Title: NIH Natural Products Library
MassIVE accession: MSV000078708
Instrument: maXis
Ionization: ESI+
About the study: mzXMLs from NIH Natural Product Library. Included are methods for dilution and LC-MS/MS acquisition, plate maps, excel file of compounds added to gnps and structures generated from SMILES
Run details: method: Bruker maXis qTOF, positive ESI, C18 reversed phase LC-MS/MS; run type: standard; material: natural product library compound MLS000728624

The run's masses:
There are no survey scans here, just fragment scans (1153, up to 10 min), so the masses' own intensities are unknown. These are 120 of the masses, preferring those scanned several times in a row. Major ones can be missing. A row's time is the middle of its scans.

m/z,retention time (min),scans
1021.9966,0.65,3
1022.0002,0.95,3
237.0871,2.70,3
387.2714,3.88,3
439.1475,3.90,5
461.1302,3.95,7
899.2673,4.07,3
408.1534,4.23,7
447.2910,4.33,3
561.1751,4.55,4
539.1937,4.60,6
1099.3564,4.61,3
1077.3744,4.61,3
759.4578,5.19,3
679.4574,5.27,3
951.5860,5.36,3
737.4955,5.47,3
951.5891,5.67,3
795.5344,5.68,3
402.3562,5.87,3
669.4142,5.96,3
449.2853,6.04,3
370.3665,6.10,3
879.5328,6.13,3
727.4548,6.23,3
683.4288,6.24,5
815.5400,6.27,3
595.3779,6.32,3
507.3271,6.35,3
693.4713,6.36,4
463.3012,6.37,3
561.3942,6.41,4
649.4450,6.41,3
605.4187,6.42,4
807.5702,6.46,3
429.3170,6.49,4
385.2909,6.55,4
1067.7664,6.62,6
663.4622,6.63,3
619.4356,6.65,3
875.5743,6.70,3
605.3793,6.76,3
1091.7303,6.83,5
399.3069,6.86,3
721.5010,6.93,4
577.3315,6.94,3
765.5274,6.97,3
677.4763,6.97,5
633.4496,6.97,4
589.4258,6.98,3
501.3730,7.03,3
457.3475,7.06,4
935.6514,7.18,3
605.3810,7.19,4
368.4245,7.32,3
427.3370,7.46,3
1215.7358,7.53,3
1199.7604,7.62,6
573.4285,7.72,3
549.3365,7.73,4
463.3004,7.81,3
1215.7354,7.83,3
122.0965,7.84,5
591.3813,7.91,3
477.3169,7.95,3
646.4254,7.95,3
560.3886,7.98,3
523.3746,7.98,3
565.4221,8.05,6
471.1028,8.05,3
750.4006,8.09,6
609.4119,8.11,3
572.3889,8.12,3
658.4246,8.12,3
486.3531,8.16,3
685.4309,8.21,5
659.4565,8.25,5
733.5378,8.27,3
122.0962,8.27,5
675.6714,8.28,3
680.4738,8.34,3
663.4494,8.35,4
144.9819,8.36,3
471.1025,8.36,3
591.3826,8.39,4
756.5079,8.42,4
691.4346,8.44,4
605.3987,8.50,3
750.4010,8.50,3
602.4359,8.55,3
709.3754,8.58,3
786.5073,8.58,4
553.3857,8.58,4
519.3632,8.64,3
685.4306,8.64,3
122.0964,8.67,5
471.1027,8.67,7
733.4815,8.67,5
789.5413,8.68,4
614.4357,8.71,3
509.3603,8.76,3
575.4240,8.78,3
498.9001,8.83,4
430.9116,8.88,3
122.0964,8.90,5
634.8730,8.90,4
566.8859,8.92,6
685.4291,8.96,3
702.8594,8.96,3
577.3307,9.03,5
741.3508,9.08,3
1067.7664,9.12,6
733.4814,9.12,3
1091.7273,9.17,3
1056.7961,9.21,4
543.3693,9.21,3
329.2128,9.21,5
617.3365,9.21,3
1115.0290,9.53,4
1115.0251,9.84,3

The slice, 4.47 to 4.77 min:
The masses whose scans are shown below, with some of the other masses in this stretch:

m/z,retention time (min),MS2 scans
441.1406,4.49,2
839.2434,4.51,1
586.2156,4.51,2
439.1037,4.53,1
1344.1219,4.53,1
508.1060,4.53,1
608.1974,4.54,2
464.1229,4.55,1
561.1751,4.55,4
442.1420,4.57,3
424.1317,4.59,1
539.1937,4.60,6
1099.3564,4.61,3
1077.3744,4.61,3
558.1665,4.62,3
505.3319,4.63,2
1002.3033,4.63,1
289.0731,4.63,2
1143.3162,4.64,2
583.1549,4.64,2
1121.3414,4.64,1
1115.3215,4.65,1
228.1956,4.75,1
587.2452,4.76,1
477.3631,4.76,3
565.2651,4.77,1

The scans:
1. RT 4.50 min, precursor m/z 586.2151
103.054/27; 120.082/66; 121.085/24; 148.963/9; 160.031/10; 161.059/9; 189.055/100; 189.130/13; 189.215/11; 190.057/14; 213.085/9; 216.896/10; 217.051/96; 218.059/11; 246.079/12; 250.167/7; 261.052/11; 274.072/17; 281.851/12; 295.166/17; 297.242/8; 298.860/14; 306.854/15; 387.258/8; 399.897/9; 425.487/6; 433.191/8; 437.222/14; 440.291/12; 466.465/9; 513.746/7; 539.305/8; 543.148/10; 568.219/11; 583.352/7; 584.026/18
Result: Best ion formula, uncertain: C32H32N3O8+. Estimated probability 0.58.

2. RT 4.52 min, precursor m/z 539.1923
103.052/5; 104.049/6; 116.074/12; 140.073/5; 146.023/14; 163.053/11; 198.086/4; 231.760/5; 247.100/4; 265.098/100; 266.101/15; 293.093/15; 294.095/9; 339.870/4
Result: Assigned product ions: 104.049 C7H6N+, 103.052 C3H7N2O2+. C27H30N4O6S, [M+H]+: CSCCC(NC(=O)C(Cc1ccccc1)n1c(=O)[nH]c2ccccc2c1=O)C(=O)N1CCCC1C(=O)O or an isomer (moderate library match). Class: Carboxylic acids and derivatives.

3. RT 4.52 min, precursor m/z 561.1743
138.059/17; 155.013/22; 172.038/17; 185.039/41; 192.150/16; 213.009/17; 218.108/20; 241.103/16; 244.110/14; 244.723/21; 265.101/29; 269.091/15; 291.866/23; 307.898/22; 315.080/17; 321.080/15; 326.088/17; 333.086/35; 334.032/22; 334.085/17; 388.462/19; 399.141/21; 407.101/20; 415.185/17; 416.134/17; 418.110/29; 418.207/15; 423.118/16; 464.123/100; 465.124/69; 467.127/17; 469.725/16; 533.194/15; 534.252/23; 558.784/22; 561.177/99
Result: Appears at about the same time as scan 2, and together they fit one molecule, C27H30N4O6S, as [M+H]+ there and [M+Na]+ here. Tentatively CSCCC(NC(=O)C(Cc1ccccc1)n1c(=O)[nH]c2ccccc2c1=O)C(=O)N1CCCC1C(=O)O or a related isomer (C27H30N4O6S, [M+Na]+). Estimated probability 0.67. Likely class: Carboxylic acids and derivatives. A better scan would help confirm this.

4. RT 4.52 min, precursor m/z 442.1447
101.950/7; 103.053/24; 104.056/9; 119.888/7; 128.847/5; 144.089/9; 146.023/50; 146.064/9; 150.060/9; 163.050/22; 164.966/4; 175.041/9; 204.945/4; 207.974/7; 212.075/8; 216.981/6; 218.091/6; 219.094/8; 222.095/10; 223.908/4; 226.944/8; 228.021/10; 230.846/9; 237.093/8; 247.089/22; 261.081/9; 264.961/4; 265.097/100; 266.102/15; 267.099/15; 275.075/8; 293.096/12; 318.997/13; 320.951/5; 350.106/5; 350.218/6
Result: Tentatively CSCCC(NC(=O)C(Cc1ccccc1)n1c(O)nc2ccccc2c1=O)C(=O)O (C22H23N3O5S, [M+H]+). Estimated probability 0.68. Likely class: Carboxylic acids and derivatives.
Chance of each structure for C22H23N3O5S [M+H]+: CSCCC(NC(=O)C(Cc1ccccc1)n1c(O)nc2ccccc2c1=O)C(=O)O, p=68% | other, p=32%

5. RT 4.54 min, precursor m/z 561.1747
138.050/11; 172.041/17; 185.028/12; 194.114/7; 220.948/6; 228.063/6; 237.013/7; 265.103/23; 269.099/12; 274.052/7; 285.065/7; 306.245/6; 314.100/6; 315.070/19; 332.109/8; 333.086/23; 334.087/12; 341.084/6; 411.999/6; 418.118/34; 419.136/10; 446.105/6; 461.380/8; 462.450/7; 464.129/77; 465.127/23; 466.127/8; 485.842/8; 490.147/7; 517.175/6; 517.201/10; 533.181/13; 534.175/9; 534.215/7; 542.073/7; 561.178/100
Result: Elutes with scan 2, and together they fit one molecule, C27H30N4O6S, as [M+H]+ there and [M+Na]+ here. Tentatively CSCCC(NC(=O)C(Cc1ccccc1)n1c(=O)[nH]c2ccccc2c1=O)C(=O)N1CCCC1C(=O)O or a related isomer (C27H30N4O6S, [M+Na]+). Estimated probability 0.52.

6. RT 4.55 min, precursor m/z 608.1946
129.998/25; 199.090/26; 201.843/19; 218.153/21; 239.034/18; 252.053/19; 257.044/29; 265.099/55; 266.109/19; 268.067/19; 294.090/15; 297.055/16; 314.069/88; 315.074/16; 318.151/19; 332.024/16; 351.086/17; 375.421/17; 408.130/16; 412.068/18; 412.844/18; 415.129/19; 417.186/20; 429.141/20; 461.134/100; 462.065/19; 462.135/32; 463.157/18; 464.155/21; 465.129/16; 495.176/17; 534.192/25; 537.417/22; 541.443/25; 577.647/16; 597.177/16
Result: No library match. Candidate ion formulas, none certain: C21H39NO17P+ 0.10.

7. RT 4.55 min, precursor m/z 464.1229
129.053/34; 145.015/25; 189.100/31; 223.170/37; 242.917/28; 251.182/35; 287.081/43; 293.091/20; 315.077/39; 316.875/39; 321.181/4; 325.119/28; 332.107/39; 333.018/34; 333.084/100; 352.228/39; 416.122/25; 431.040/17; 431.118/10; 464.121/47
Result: Comes out with scan 4, and together they fit one molecule, C22H23N3O5S, as [M+H]+ there and [M+Na]+ here. Tentatively CSCCC(NC(=O)C(Cc1ccccc1)n1c(O)nc2ccccc2c1=O)C(=O)O (C22H23N3O5S, [M+Na]+). This ion alone may not settle the call. Estimated probability 0.66.

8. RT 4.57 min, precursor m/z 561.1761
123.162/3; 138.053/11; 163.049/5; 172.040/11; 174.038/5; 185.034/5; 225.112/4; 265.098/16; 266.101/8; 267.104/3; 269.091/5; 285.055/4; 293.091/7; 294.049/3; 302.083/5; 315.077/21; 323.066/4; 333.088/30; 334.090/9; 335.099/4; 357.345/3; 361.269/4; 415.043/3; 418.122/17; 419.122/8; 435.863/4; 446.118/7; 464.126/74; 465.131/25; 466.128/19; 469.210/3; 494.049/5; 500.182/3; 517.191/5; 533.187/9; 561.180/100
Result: Comes out with scan 2, and the two masses fit one molecule, C27H30N4O6S, as [M+H]+ there and [M+Na]+ here. Tentatively CSCCC(NC(=O)C(Cc1ccccc1)n1c(=O)[nH]c2ccccc2c1=O)C(=O)N1CCCC1C(=O)O or a related isomer (C27H30N4O6S, [M+Na]+). Estimated probability 0.68. Likely class: Carboxylic acids and derivatives.

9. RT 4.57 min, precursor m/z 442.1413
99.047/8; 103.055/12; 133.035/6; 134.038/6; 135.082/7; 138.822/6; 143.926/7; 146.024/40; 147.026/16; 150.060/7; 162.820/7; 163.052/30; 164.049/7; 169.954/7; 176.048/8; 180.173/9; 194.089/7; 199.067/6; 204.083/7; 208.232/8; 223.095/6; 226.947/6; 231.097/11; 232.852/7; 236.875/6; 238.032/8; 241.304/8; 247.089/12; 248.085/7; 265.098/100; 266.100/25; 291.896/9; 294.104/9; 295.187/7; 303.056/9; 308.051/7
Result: Assigned product ions: 265.098 C16H13N2O2+, 163.052 C8H7N2O2+, 150.060 C5H12NO2S+, 135.082 C9H11O+, 134.038 C3H8N3OS+, 103.055 C8H7+. [M+H]+ of C22H23N3O5S, probably CSCCC(NC(=O)C(Cc1ccccc1)n1c(O)nc2ccccc2c1=O)C(=O)O. Estimated probability 0.72. Likely class: Carboxylic acids and derivatives.
Chance of each structure for C22H23N3O5S [M+H]+: CSCCC(NC(=O)C(Cc1ccccc1)n1c(O)nc2ccccc2c1=O)C(=O)O, p=72% | other, p=28%

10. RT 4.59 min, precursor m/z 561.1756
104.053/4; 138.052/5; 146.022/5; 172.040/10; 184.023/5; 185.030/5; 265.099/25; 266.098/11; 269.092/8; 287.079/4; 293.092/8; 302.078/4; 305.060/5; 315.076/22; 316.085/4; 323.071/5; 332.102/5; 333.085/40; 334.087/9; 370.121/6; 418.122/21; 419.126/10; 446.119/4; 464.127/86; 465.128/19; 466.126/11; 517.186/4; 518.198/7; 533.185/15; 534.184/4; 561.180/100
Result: Elutes with scan 2, and together they fit one molecule, C27H30N4O6S, as [M+H]+ there and [M+Na]+ here. Assigned product ions: 533.185 C26H30N4NaO5S+, 517.186 C26H30N4NaO4S+, 146.022 C6H5NNaO2+, 104.053 C4H10NS+. Tentatively CSCCC(NC(=O)C(Cc1ccccc1)n1c(=O)[nH]c2ccccc2c1=O)C(=O)N1CCCC1C(=O)O or a related isomer (C27H30N4O6S, [M+Na]+). Estimated probability 0.69. Likely class: Carboxylic acids and derivatives.

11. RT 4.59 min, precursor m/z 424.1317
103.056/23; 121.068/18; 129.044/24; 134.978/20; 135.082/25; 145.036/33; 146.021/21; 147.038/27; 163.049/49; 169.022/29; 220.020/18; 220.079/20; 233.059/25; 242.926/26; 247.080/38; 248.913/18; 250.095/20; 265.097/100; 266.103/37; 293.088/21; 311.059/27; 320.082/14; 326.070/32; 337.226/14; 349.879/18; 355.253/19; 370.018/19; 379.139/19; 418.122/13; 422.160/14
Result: Best ion formula, uncertain: C22H22N3O4S+. This ion alone may not settle the call. Estimated probability 0.73.

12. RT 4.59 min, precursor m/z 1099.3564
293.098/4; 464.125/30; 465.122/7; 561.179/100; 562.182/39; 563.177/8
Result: Elutes with scan 2, and the two masses fit one molecule, C27H30N4O6S, as [M+H]+ there and [2M+Na]+ here. That would make the ion C54H60N8NaO12S2+.

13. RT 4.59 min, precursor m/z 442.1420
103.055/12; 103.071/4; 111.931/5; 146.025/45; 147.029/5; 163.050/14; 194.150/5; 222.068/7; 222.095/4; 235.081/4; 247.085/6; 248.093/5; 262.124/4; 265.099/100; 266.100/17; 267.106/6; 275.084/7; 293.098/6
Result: [M+H]+ of C22H23N3O5S, probably CSCCC(NC(=O)C(Cc1ccccc1)n1c(O)nc2ccccc2c1=O)C(=O)O. Estimated probability 0.71. Likely class: Carboxylic acids and derivatives.
Chance of each structure for C22H23N3O5S [M+H]+: CSCCC(NC(=O)C(Cc1ccccc1)n1c(O)nc2ccccc2c1=O)C(=O)O, p=71% | other, p=29%

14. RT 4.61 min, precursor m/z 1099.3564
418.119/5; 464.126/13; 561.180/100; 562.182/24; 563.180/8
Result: Appears at about the same time as scan 2, and together they fit one molecule, C27H30N4O6S, as [M+H]+ there and [2M+Na]+ here. So this ion is probably C54H60N8NaO12S2+.

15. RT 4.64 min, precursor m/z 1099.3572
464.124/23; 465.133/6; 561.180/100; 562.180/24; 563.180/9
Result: Appears at about the same time as scan 2, and together they fit one molecule, C27H30N4O6S, as [M+H]+ there and [2M+Na]+ here. That would make the ion C54H60N8NaO12S2+.

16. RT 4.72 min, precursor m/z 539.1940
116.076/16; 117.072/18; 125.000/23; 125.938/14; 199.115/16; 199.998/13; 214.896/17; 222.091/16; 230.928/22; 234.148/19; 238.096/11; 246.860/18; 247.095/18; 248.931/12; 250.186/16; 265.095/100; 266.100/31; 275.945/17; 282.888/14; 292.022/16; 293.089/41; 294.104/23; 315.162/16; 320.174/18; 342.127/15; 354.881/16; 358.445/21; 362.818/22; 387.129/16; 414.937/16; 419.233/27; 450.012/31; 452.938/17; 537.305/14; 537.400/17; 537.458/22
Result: Fragment formulas: 199.115 C11H19OS+, 125.000 C4HN2O3+. Tentatively CSCCC(NC(=O)C(Cc1ccccc1)n1c(=O)[nH]c2ccccc2c1=O)C(=O)N1CCCC1C(=O)O or a related isomer (C27H30N4O6S, [M+H]+). Estimated probability 0.54.
Chance of each structure for C27H30N4O6S [M+H]+: CSCCC(NC(=O)C(Cc1ccccc1)n1c(=O)[nH]c2ccccc2c1=O)C(=O)N1CCCC1C(=O)O, p=41% | CSCCC(NC(=O)C1CCCN1C(=O)C(Cc1ccccc1)n1c(O)nc2ccccc2c1=O)C(=O)O, p=13% | other, p=46%

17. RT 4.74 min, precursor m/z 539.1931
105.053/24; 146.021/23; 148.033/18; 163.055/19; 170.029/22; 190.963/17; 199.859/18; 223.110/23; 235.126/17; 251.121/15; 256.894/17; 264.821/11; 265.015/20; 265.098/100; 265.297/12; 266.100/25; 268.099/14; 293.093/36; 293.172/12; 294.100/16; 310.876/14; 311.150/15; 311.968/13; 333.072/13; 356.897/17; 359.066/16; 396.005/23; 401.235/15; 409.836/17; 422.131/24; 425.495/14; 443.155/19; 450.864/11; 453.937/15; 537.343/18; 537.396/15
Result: Tentatively CSCCC(NC(=O)C(Cc1ccccc1)n1c(=O)[nH]c2ccccc2c1=O)C(=O)N1CCCC1C(=O)O or a related isomer (C27H30N4O6S, [M+H]+). Estimated probability 0.58. Likely class: Carboxylic acids and derivatives.
Chance of each structure for C27H30N4O6S [M+H]+: CSCCC(NC(=O)C(Cc1ccccc1)n1c(=O)[nH]c2ccccc2c1=O)C(=O)N1CCCC1C(=O)O, p=43% | CSCCC(NC(=O)C1CCCN1C(=O)C(Cc1ccccc1)n1c(O)nc2ccccc2c1=O)C(=O)O, p=15% | other, p=42%

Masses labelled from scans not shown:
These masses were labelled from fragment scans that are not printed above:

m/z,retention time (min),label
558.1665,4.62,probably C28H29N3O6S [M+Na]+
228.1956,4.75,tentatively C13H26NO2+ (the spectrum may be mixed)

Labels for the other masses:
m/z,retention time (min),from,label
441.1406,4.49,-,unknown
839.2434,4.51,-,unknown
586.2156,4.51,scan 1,tentatively C32H32N3O8+
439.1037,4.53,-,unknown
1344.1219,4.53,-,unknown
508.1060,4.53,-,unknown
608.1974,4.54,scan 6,unknown
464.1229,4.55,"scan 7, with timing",probably [M+Na]+ of the molecule that gives 442.1420 (C22H23N3O5S)
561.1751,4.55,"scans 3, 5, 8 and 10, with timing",probably [M+Na]+ of the molecule that gives 539.1937 (C27H30N4O6S)
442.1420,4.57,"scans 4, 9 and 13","likely CSCCC(NC(=O)C(Cc1ccccc1)n1c(O)nc2ccccc2c1=O)C(=O)O, C22H23N3O5S [M+H]+"
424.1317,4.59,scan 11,tentatively C22H22N3O4S+
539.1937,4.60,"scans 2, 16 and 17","tentatively CSCCC(NC(=O)C(Cc1ccccc1)n1c(=O)[nH]c2ccccc2c1=O)C(=O)N1CCCC1C(=O)O or an isomer, C27H30N4O6S [M+H]+"
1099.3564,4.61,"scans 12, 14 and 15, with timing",probably [2M+Na]+ of the molecule that gives 539.1937 (C27H30N4O6S)
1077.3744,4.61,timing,probably [2M+H]+ of the molecule that gives 539.1937 (C27H30N4O6S)
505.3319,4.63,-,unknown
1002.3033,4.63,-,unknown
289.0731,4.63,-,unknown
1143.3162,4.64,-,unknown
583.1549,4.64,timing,probably [M+2Na-H]+ of the molecule that gives 539.1937 (C27H30N4O6S)
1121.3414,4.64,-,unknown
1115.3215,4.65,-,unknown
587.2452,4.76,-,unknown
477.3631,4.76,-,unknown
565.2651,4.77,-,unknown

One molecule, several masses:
- At 4.57 min, 2 masses probably come from one molecule, likely CSCCC(NC(=O)C(Cc1ccccc1)n1c(O)nc2ccccc2c1=O)C(=O)O (C22H23N3O5S): 442.1420 [M+H]+ and 464.1229 [M+Na]+.
- At 4.60 min, 5 masses probably come from one molecule, tentatively CSCCC(NC(=O)C(Cc1ccccc1)n1c(=O)[nH]c2ccccc2c1=O)C(=O)N1CCCC1C(=O)O or an isomer (C27H30N4O6S): 539.1937 [M+H]+, 561.1751 [M+Na]+, 583.1549 [M+2Na-H]+, 1077.3744 [2M+H]+ and 1099.3564 [2M+Na]+.